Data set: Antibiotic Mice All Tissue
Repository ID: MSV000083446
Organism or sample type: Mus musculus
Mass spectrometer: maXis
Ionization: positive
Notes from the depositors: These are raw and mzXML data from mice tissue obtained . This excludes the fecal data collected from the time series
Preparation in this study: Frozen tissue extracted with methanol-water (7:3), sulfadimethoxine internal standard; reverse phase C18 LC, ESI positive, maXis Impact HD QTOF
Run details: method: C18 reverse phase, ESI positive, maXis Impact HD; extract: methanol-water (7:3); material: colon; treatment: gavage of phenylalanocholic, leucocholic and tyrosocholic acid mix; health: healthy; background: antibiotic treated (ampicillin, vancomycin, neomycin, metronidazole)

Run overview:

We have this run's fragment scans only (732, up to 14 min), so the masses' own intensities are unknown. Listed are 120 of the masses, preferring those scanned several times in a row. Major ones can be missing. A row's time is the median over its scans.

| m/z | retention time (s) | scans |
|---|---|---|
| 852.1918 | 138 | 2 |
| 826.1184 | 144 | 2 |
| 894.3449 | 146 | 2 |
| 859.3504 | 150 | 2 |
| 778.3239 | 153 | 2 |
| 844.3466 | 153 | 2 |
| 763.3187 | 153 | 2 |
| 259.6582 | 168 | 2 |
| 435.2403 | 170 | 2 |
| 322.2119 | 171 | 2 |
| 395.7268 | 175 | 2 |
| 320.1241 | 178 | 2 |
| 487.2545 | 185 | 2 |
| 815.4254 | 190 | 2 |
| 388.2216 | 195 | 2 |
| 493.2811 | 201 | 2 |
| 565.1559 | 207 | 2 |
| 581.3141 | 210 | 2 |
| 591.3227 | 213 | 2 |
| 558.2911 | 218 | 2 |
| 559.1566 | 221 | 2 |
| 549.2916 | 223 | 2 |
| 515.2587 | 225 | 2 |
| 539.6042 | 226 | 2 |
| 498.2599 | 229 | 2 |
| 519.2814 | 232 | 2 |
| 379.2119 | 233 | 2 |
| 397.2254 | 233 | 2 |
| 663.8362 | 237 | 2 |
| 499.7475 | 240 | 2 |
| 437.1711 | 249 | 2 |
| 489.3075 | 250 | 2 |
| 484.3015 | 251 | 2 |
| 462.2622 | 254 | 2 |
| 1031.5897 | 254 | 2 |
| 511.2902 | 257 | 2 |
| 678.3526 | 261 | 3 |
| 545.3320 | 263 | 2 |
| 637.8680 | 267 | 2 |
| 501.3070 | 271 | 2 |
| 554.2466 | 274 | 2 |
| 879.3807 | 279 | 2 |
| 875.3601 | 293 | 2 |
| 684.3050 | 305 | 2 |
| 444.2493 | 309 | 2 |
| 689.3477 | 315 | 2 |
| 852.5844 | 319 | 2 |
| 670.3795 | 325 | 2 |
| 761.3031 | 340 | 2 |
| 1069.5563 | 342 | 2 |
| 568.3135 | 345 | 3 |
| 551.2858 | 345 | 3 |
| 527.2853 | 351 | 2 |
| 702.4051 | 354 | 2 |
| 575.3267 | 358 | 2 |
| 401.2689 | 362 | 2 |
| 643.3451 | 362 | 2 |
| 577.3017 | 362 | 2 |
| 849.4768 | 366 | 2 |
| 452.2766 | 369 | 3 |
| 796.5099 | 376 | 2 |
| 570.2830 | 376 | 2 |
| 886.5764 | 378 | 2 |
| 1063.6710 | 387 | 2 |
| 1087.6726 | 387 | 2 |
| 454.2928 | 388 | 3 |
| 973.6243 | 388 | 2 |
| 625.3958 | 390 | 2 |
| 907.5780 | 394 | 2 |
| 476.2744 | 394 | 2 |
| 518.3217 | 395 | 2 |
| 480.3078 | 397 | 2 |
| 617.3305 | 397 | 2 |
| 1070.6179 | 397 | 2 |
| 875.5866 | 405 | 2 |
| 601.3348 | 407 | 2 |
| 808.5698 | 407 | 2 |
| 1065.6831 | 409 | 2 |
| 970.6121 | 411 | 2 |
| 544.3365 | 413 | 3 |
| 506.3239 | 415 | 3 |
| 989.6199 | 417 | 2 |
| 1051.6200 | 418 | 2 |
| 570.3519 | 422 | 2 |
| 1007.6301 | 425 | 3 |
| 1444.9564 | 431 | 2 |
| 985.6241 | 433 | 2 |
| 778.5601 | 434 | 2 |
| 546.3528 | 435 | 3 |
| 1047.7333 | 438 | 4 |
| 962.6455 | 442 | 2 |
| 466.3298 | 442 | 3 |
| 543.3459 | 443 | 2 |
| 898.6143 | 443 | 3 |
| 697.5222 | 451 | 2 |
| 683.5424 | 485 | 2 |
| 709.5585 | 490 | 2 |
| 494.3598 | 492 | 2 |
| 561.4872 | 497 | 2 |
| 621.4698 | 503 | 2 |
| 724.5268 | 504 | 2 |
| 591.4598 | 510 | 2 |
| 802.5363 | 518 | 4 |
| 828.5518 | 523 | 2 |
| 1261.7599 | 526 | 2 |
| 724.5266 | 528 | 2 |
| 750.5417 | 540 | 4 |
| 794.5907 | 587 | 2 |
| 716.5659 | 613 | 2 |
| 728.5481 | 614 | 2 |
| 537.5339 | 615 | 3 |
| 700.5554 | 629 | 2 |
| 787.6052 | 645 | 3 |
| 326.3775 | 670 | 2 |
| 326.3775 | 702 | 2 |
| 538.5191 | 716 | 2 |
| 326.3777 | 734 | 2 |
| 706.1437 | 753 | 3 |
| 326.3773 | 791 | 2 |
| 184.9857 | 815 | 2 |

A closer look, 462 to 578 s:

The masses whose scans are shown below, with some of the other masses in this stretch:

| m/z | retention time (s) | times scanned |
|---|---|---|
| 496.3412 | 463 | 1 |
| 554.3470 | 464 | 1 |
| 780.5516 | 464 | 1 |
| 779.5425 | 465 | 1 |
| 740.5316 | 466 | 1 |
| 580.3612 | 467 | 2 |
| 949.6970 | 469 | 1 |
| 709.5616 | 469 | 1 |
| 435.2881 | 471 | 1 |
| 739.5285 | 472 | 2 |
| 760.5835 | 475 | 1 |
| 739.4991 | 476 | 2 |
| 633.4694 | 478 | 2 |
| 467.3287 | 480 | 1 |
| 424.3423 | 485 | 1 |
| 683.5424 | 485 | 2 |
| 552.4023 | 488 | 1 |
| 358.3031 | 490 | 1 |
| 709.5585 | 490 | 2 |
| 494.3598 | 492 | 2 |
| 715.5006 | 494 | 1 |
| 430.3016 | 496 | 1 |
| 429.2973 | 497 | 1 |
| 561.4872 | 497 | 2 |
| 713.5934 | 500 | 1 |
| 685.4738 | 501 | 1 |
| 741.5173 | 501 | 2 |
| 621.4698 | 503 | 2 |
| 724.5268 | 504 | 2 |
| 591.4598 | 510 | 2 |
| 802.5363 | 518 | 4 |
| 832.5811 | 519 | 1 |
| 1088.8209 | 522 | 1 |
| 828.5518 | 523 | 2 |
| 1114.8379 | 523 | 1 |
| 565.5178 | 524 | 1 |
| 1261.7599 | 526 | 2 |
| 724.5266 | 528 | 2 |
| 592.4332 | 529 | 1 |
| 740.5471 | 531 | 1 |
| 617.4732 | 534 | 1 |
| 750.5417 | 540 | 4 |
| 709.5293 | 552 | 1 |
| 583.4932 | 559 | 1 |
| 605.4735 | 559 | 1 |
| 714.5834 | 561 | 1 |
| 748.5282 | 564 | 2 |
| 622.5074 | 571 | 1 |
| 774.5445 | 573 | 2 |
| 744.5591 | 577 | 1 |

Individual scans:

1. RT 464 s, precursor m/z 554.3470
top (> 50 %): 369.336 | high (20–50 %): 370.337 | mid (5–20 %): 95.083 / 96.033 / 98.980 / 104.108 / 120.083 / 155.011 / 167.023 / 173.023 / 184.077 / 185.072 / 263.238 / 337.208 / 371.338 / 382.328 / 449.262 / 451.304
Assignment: Tentative composition C26H53NO9P+. (p = 0.60).
Assigned peaks:
451.304 C26H43O6+
369.336 C23H45O3+ (loss of C3H8NO6P)
155.011 C3H8O5P+
104.108 C5H14NO+

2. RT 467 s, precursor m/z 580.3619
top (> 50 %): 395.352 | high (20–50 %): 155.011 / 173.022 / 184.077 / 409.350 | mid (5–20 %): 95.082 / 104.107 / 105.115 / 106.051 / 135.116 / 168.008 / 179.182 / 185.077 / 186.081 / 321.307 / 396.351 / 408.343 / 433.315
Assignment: Likely the lipid LPS 22:1 (C28H54NO9P, [M+H]+). (p = 0.76).
Assigned peaks:
395.352 C25H47O3+ (loss of C3H8NO6P)
155.011 C3H8O5P+
135.116 C10H15+
104.107 C5H14NO+

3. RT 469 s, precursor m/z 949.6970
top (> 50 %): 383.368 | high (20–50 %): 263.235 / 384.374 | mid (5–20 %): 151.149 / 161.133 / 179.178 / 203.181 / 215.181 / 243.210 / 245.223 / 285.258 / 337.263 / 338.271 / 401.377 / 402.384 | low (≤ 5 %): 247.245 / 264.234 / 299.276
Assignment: Low-mass fragments fit 161.133 C12H17+, 151.149 C11H19+. No confident formula. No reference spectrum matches.

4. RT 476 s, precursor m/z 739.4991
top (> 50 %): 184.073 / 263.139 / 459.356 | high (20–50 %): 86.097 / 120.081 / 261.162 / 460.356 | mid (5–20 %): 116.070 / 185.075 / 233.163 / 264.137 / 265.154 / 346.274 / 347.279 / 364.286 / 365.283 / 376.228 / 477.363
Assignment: Low-mass fragments fit 120.081 C8H10N+, 86.097 C5H12N+. No confident formula. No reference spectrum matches.

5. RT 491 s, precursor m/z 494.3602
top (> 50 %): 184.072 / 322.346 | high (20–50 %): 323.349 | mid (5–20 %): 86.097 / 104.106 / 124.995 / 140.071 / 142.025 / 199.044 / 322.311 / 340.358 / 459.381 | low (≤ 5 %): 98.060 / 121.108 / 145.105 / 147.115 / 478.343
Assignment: C25H53NO6P+; most likely C25H52NO6P as [M+H]+. No structure assigned.

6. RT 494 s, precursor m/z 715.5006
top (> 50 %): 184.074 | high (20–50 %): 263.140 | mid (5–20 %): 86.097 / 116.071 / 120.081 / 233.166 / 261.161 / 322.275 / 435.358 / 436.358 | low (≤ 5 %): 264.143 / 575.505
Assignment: Tentative composition C38H72N2O8P+. (p = 0.70).
Assigned peaks:
435.358 C26H47N2O3+
322.275 C20H36NO2+
263.140 C12H24O4P+
261.161 C13H26O3P+
184.074 C5H15NO4P+
120.081 C8H10N+
116.071 C5H10NO2+
86.097 C5H12N+

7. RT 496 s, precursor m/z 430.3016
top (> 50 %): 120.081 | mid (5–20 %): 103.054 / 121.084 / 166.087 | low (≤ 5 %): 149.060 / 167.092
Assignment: Low-mass fragments fit 120.081 C8H10N+, 103.054 C8H7+. No confident formula. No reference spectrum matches.

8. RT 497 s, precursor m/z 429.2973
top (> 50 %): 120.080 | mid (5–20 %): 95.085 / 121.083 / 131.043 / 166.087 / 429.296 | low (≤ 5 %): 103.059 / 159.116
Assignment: Low-mass fragments fit 166.087 C9H12NO2+, 120.080 C8H10N+, 95.085 C7H11+. No confident formula. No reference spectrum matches.

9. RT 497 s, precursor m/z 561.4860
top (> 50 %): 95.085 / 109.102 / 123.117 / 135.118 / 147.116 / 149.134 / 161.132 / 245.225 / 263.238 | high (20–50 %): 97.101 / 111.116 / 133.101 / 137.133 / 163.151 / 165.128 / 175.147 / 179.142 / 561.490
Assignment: The ion is C36H65O4+. (p = 1.00). Likely class: Fatty Acyls.
Assigned peaks:
561.490 precursor
263.238 C18H31O+
179.142 C12H19O+
175.147 C13H19+
165.128 C11H17O+
161.132 C12H17+
137.133 C10H17+
133.101 C10H13+
123.117 C9H15+
109.102 C8H13+
97.101 C7H13+
95.085 C7H11+

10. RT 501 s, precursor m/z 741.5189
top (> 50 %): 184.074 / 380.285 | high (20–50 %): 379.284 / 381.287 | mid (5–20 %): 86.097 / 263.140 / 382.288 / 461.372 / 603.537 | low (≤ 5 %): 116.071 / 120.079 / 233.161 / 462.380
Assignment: Tentative composition C40H74N2O8P+. This scan alone may not settle the call. (p = 0.68).
Assigned peaks:
461.372 C28H49N2O3+
381.287 C18H42N2O4P+
379.284 C23H39O4+
263.140 C14H19N2O3+
184.074 C5H15NO4P+
116.071 C5H10NO2+
86.097 C5H12N+

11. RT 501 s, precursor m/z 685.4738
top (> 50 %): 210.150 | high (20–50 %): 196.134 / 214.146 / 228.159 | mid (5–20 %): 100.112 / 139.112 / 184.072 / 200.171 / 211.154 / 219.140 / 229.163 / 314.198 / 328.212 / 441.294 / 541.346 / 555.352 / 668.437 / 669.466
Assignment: C35H65N4O9+; most likely C35H61N3O9 as [M+NH4]+. No structure assigned. (p = 0.94). Likely class: Peptidomimetics.
Assigned peaks:
555.352 C30H51O9+ (loss of C5H14N4)
541.346 C28H49N2O8+ (loss of C7H16N2O)
441.294 C23H41N2O6+
328.212 C17H30NO5+
314.198 C19H26N2O2+•
228.159 C12H22NO3+
214.146 C14H18N2+•
210.150 C12H20NO2+
184.072 C7H10N3O3+
139.112 C9H15O+
100.112 C6H14N+
Structure candidates for C35H61N3O9 [M+NH4]+, most likely first:
Enniatin A1, CCC(C)C1C(=O)OC(C(C)C)C(=O)N(C)C(C(C)CC)C(=O)OC(C(C)C)C(=O)N(C)C(C(C)C)C(=O)OC(C(C)C)C(=O)N1C 0.10
CCC(C)C1C(=O)OC(C(C)C)C(=O)N(C)C(CC(C)C)C(=O)OC(C(C)C)C(=O)N(C)C(C(C)C)C(=O)OC(C(C)C)C(=O)N1C 0.03
other 0.87

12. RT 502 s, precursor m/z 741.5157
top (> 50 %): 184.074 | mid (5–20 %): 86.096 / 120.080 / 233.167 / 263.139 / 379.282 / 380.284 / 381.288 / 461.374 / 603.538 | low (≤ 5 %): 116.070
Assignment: Tentative composition C40H74N2O8P+. This scan alone may not settle the call. (p = 0.64).
Assigned peaks:
381.288 C18H42N2O4P+
263.139 C14H19N2O3+
184.074 C5H15NO4P+
120.080 C8H10N+
116.070 C5H10NO2+
86.096 C5H12N+

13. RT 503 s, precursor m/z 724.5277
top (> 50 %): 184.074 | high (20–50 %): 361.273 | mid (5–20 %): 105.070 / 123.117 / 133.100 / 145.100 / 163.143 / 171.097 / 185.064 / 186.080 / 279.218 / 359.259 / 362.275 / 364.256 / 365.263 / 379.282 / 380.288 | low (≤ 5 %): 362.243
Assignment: C41H75NO7P+; most likely C41H74NO7P as [M+H]+. No structure assigned. (p = 0.76).
Assigned peaks:
361.273 C23H37O3+
359.259 C23H35O3+
184.074 C5H15NO4P+
145.100 C11H13+
123.117 C9H15+
105.070 C8H9+

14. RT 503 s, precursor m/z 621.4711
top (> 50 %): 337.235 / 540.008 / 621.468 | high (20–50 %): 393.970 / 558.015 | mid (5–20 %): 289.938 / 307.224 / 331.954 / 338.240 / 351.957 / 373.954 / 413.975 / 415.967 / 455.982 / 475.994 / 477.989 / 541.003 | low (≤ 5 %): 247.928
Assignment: Tentative composition C35H66NaO7+. This scan alone may not settle the call. Some main peaks are unassigned, so the spectrum may be mixed.

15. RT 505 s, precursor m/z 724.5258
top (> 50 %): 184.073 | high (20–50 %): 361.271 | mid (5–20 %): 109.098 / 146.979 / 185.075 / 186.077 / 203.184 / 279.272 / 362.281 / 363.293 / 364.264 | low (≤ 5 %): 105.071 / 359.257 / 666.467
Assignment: Tentative composition C41H75NO7P+.
Assigned peaks:
364.264 C25H34NO+
362.281 C19H41NO3P+
359.257 C23H35O3+
184.073 C5H15NO4P+

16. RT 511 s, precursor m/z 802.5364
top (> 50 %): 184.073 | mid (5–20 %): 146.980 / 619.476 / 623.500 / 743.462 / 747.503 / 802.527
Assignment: Likely the lipid PC 38:8 (C46H76NO8P, [M+H]+). (p = 0.85).
Assigned peaks:
743.462 C43H68O8P+ (loss of C3H9N)
619.476 C44H61NO+•
184.073 C5H15NO4P+

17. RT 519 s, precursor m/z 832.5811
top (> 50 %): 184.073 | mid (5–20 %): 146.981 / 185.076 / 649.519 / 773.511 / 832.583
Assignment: Tentative composition C46H84NNaO8P+. (p = 0.61).
Assigned peaks:
832.583 precursor
773.511 C43H75NaO8P+ (loss of C3H9N)
146.981 C2H5NaO4P+

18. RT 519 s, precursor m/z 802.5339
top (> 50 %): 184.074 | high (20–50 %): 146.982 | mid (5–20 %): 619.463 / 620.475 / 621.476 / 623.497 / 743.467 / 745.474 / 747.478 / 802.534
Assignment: The ion is C44H78NNaO8P+. (p = 0.93). Likely class: Glycerophospholipids. This scan alone may not settle the call.
Assigned peaks:
802.534 precursor
146.982 C2H5NaO4P+

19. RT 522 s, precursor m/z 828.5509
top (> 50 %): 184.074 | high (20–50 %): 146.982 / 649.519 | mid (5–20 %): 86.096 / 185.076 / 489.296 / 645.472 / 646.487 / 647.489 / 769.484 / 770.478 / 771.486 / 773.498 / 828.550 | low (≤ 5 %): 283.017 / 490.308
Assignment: Tentative composition C46H80NNaO8P+. This scan alone may not settle the call. (p = 0.83).
Assigned peaks:
828.550 precursor
490.308 C28H45NO4P+
146.982 C2H5NaO4P+
86.096 C5H12N+

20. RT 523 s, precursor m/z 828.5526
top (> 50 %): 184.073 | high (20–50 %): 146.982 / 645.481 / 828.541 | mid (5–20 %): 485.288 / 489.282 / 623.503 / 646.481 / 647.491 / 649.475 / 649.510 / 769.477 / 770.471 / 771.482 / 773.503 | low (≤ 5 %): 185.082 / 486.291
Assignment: C48H79NO8P+; most likely C48H78NO8P as [M+H]+. No structure assigned. (p = 0.78).
Assigned peaks:
771.482 C44H70NO8P+•
649.475 C42H66O3P+ (loss of C6H13NO5)
185.082 C9H13O4+
184.073 C5H15NO4P+

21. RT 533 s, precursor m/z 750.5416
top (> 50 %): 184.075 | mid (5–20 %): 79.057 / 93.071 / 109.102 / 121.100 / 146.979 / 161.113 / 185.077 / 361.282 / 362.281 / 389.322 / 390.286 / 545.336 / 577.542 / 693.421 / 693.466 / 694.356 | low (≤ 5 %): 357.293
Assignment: Tentative composition C43H77NO7P+.
Assigned peaks:
362.281 C19H41NO3P+
184.075 C12H10NO+
109.102 C8H13+

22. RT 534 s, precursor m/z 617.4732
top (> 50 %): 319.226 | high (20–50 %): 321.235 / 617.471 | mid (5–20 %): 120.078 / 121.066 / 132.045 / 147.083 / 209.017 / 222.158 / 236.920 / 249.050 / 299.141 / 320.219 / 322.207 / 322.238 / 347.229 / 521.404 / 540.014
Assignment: C36H66NaO6+; most likely C36H66O6 as [M+Na]+. No structure assigned. This scan alone may not settle the call. (p = 0.71).
Assigned peaks:
617.471 precursor
319.226 C20H31O3+

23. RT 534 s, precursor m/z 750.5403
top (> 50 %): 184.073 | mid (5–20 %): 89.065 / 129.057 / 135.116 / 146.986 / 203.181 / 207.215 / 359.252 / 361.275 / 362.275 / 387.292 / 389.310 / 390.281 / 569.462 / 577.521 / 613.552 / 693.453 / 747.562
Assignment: Tentative composition C43H77NO7P+.
Assigned peaks:
577.521 C37H69O4+ (loss of C6H8NO3P)
390.281 C27H36NO+
361.275 C23H37O3+
184.073 C5H15NO4P+
135.116 C10H15+

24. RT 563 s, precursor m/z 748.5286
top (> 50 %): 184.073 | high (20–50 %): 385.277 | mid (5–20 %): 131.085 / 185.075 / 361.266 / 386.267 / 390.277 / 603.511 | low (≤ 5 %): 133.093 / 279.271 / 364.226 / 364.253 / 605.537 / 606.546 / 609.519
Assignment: C43H75NO7P+; most likely C43H74NO7P as [M+H]+. No structure assigned. (p = 0.77).
Assigned peaks:
606.546 C38H72NO4+ (loss of C5H3O3P)
390.277 C20H41NO4P+
386.267 C17H41NO6P+
385.277 C28H35N+•
184.073 C5H15NO4P+
131.085 C10H11+

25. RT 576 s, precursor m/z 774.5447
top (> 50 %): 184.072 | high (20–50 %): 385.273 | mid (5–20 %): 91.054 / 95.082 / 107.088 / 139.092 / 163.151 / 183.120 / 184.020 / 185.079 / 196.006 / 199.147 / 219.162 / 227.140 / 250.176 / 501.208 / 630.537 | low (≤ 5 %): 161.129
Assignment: Tentative composition C45H77NO7P+. This scan alone may not settle the call.

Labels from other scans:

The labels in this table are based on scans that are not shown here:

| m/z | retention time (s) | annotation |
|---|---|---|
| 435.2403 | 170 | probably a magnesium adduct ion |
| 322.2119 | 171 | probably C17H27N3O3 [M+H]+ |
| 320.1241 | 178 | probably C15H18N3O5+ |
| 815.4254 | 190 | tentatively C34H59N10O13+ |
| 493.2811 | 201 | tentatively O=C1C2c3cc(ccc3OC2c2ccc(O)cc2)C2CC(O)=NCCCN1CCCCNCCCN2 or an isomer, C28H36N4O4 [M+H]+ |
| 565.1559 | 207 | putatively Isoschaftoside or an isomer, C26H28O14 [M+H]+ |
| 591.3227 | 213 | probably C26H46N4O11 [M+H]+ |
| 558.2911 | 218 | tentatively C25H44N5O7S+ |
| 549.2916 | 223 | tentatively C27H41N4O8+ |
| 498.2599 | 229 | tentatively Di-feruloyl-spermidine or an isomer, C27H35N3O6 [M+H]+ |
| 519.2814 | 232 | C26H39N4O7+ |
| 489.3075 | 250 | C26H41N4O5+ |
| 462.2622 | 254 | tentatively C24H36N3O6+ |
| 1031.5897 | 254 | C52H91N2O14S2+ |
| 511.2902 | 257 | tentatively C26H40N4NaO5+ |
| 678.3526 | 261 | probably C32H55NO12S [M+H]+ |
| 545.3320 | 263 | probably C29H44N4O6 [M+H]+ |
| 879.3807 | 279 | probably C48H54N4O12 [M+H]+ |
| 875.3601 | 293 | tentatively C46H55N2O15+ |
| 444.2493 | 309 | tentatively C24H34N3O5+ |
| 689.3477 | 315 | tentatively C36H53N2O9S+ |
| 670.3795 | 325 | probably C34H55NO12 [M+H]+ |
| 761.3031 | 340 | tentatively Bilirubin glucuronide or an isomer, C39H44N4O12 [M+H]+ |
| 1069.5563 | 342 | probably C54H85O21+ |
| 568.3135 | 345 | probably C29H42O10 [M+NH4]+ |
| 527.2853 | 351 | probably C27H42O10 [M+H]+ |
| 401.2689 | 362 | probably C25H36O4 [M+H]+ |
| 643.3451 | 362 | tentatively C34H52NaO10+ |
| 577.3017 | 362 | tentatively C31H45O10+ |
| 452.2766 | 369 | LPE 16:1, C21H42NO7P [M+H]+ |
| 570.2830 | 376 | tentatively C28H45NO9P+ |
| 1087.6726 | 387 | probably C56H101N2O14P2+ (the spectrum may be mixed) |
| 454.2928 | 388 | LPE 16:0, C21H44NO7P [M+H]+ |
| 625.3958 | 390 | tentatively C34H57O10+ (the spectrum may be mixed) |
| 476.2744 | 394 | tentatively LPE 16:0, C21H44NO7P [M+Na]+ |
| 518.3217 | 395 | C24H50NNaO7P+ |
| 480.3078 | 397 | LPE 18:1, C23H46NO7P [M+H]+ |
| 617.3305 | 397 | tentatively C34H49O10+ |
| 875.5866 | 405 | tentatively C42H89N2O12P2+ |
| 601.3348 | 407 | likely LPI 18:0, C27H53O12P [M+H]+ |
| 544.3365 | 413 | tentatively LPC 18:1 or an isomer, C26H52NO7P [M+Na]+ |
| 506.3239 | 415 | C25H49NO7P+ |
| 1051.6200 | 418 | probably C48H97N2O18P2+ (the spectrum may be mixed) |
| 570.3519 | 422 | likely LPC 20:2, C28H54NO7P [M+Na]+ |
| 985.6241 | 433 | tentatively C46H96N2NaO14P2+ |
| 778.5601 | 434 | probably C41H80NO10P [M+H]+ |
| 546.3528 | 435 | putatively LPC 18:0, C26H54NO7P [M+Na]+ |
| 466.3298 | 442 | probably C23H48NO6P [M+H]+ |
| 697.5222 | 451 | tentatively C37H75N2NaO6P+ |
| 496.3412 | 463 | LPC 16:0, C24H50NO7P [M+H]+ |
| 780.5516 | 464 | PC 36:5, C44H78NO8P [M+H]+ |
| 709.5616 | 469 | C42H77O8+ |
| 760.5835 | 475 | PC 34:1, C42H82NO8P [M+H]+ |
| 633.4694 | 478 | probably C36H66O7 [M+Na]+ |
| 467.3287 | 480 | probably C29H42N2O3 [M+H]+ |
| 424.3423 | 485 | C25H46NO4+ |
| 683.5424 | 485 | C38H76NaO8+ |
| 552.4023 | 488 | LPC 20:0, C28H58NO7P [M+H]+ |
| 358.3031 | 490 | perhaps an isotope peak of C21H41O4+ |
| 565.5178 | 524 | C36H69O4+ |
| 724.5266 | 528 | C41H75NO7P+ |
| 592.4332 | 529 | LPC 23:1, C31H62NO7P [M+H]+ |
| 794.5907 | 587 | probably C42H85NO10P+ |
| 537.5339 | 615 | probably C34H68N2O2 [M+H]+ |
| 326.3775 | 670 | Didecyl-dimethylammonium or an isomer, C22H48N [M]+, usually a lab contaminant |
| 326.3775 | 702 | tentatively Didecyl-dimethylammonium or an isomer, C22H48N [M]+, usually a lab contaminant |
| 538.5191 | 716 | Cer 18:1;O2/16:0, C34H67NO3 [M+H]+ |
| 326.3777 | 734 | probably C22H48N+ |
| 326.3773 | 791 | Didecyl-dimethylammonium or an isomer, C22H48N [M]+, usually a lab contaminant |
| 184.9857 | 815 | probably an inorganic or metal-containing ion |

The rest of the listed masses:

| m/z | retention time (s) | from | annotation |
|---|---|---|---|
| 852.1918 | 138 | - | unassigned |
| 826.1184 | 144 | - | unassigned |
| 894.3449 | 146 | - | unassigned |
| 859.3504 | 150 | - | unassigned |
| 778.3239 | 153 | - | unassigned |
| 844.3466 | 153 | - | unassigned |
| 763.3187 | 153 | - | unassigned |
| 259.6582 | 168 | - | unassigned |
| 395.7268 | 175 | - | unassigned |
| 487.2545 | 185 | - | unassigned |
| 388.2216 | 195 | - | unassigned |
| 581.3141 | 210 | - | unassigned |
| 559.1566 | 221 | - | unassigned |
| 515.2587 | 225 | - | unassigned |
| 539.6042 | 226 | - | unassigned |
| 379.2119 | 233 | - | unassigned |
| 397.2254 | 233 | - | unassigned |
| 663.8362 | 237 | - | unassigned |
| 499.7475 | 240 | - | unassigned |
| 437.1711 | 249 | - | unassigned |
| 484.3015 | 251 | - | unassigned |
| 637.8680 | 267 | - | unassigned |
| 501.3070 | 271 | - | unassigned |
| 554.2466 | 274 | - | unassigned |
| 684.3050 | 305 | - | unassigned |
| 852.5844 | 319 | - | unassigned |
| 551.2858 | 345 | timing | probably [M+H]+ of the molecule that gives 568.3135 (C29H42O10) |
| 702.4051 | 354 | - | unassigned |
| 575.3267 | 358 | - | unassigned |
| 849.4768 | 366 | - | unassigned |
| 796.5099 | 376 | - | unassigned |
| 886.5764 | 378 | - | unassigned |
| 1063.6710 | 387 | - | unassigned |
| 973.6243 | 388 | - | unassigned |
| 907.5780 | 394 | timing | probably [2M+H]+ of the molecule that gives 476.2744 (tentatively LPE 16:0) |
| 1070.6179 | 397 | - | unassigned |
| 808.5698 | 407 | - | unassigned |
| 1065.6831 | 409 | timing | probably [2M+Na]+ of the molecule that gives 544.3365 (tentatively LPC 18:1 or an isomer) |
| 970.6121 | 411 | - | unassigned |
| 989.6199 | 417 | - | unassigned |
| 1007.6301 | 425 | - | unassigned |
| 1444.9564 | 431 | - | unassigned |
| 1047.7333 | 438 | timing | probably [2M+H]+ of the molecule that gives 546.3528 (putatively LPC 18:0) |
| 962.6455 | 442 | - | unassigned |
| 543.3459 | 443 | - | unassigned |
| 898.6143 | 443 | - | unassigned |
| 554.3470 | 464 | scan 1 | tentatively C26H53NO9P+ |
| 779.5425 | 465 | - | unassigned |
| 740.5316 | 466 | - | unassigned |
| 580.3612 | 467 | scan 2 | likely LPS 22:1, C28H54NO9P [M+H]+ |
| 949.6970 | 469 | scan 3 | unassigned |
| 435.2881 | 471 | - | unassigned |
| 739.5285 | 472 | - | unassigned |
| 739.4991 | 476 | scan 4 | unassigned |
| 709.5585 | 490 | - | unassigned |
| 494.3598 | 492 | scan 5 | probably C25H52NO6P [M+H]+ |
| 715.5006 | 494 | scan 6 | tentatively C38H72N2O8P+ |
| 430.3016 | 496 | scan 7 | unassigned |
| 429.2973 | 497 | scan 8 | unassigned |
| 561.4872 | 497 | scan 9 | C36H65O4+ |
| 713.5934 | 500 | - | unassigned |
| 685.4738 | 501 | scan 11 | probably C35H61N3O9 [M+NH4]+ |
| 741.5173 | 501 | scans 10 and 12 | tentatively C40H74N2O8P+ |
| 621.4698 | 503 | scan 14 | tentatively C35H66NaO7+ (the spectrum may be mixed) |
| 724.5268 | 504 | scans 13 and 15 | probably C41H74NO7P [M+H]+ |
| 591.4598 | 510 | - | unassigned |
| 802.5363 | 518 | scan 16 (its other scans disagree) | likely PC 38:8, C46H76NO8P [M+H]+ |
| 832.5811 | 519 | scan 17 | tentatively C46H84NNaO8P+ |
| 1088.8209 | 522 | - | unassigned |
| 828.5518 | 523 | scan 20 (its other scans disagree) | probably C48H78NO8P [M+H]+ |
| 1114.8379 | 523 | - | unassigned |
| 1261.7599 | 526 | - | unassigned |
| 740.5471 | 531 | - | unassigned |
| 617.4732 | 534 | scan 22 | probably C36H66O6 [M+Na]+ |
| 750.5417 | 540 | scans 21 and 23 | tentatively C43H77NO7P+ |
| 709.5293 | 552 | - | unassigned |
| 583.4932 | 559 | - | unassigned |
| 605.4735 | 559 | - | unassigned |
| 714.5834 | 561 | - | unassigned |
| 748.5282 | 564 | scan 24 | probably C43H74NO7P [M+H]+ |
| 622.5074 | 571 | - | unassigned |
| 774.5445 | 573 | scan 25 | tentatively C45H77NO7P+ |
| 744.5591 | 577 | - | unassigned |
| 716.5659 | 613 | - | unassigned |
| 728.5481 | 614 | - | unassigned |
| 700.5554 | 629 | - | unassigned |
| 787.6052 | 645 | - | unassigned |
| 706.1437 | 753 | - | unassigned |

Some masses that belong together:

- At 345 s, 2 masses probably come from one molecule, C29H42O10: 568.3135 [M+NH4]+ and 551.2858 [M+H]+.
- At 394 s, 2 masses probably come from one molecule, tentatively LPE 16:0 (C21H44NO7P): 476.2744 [M+Na]+ and 907.5780 [2M+H]+.
- At 413 s, 2 masses probably come from one molecule, tentatively LPC 18:1 or an isomer (C26H52NO7P): 544.3365 [M+Na]+ and 1065.6831 [2M+Na]+.
- At 435 s, 2 masses probably come from one molecule, putatively LPC 18:0 (C26H54NO7P): 546.3528 [M+Na]+ and 1047.7333 [2M+H]+.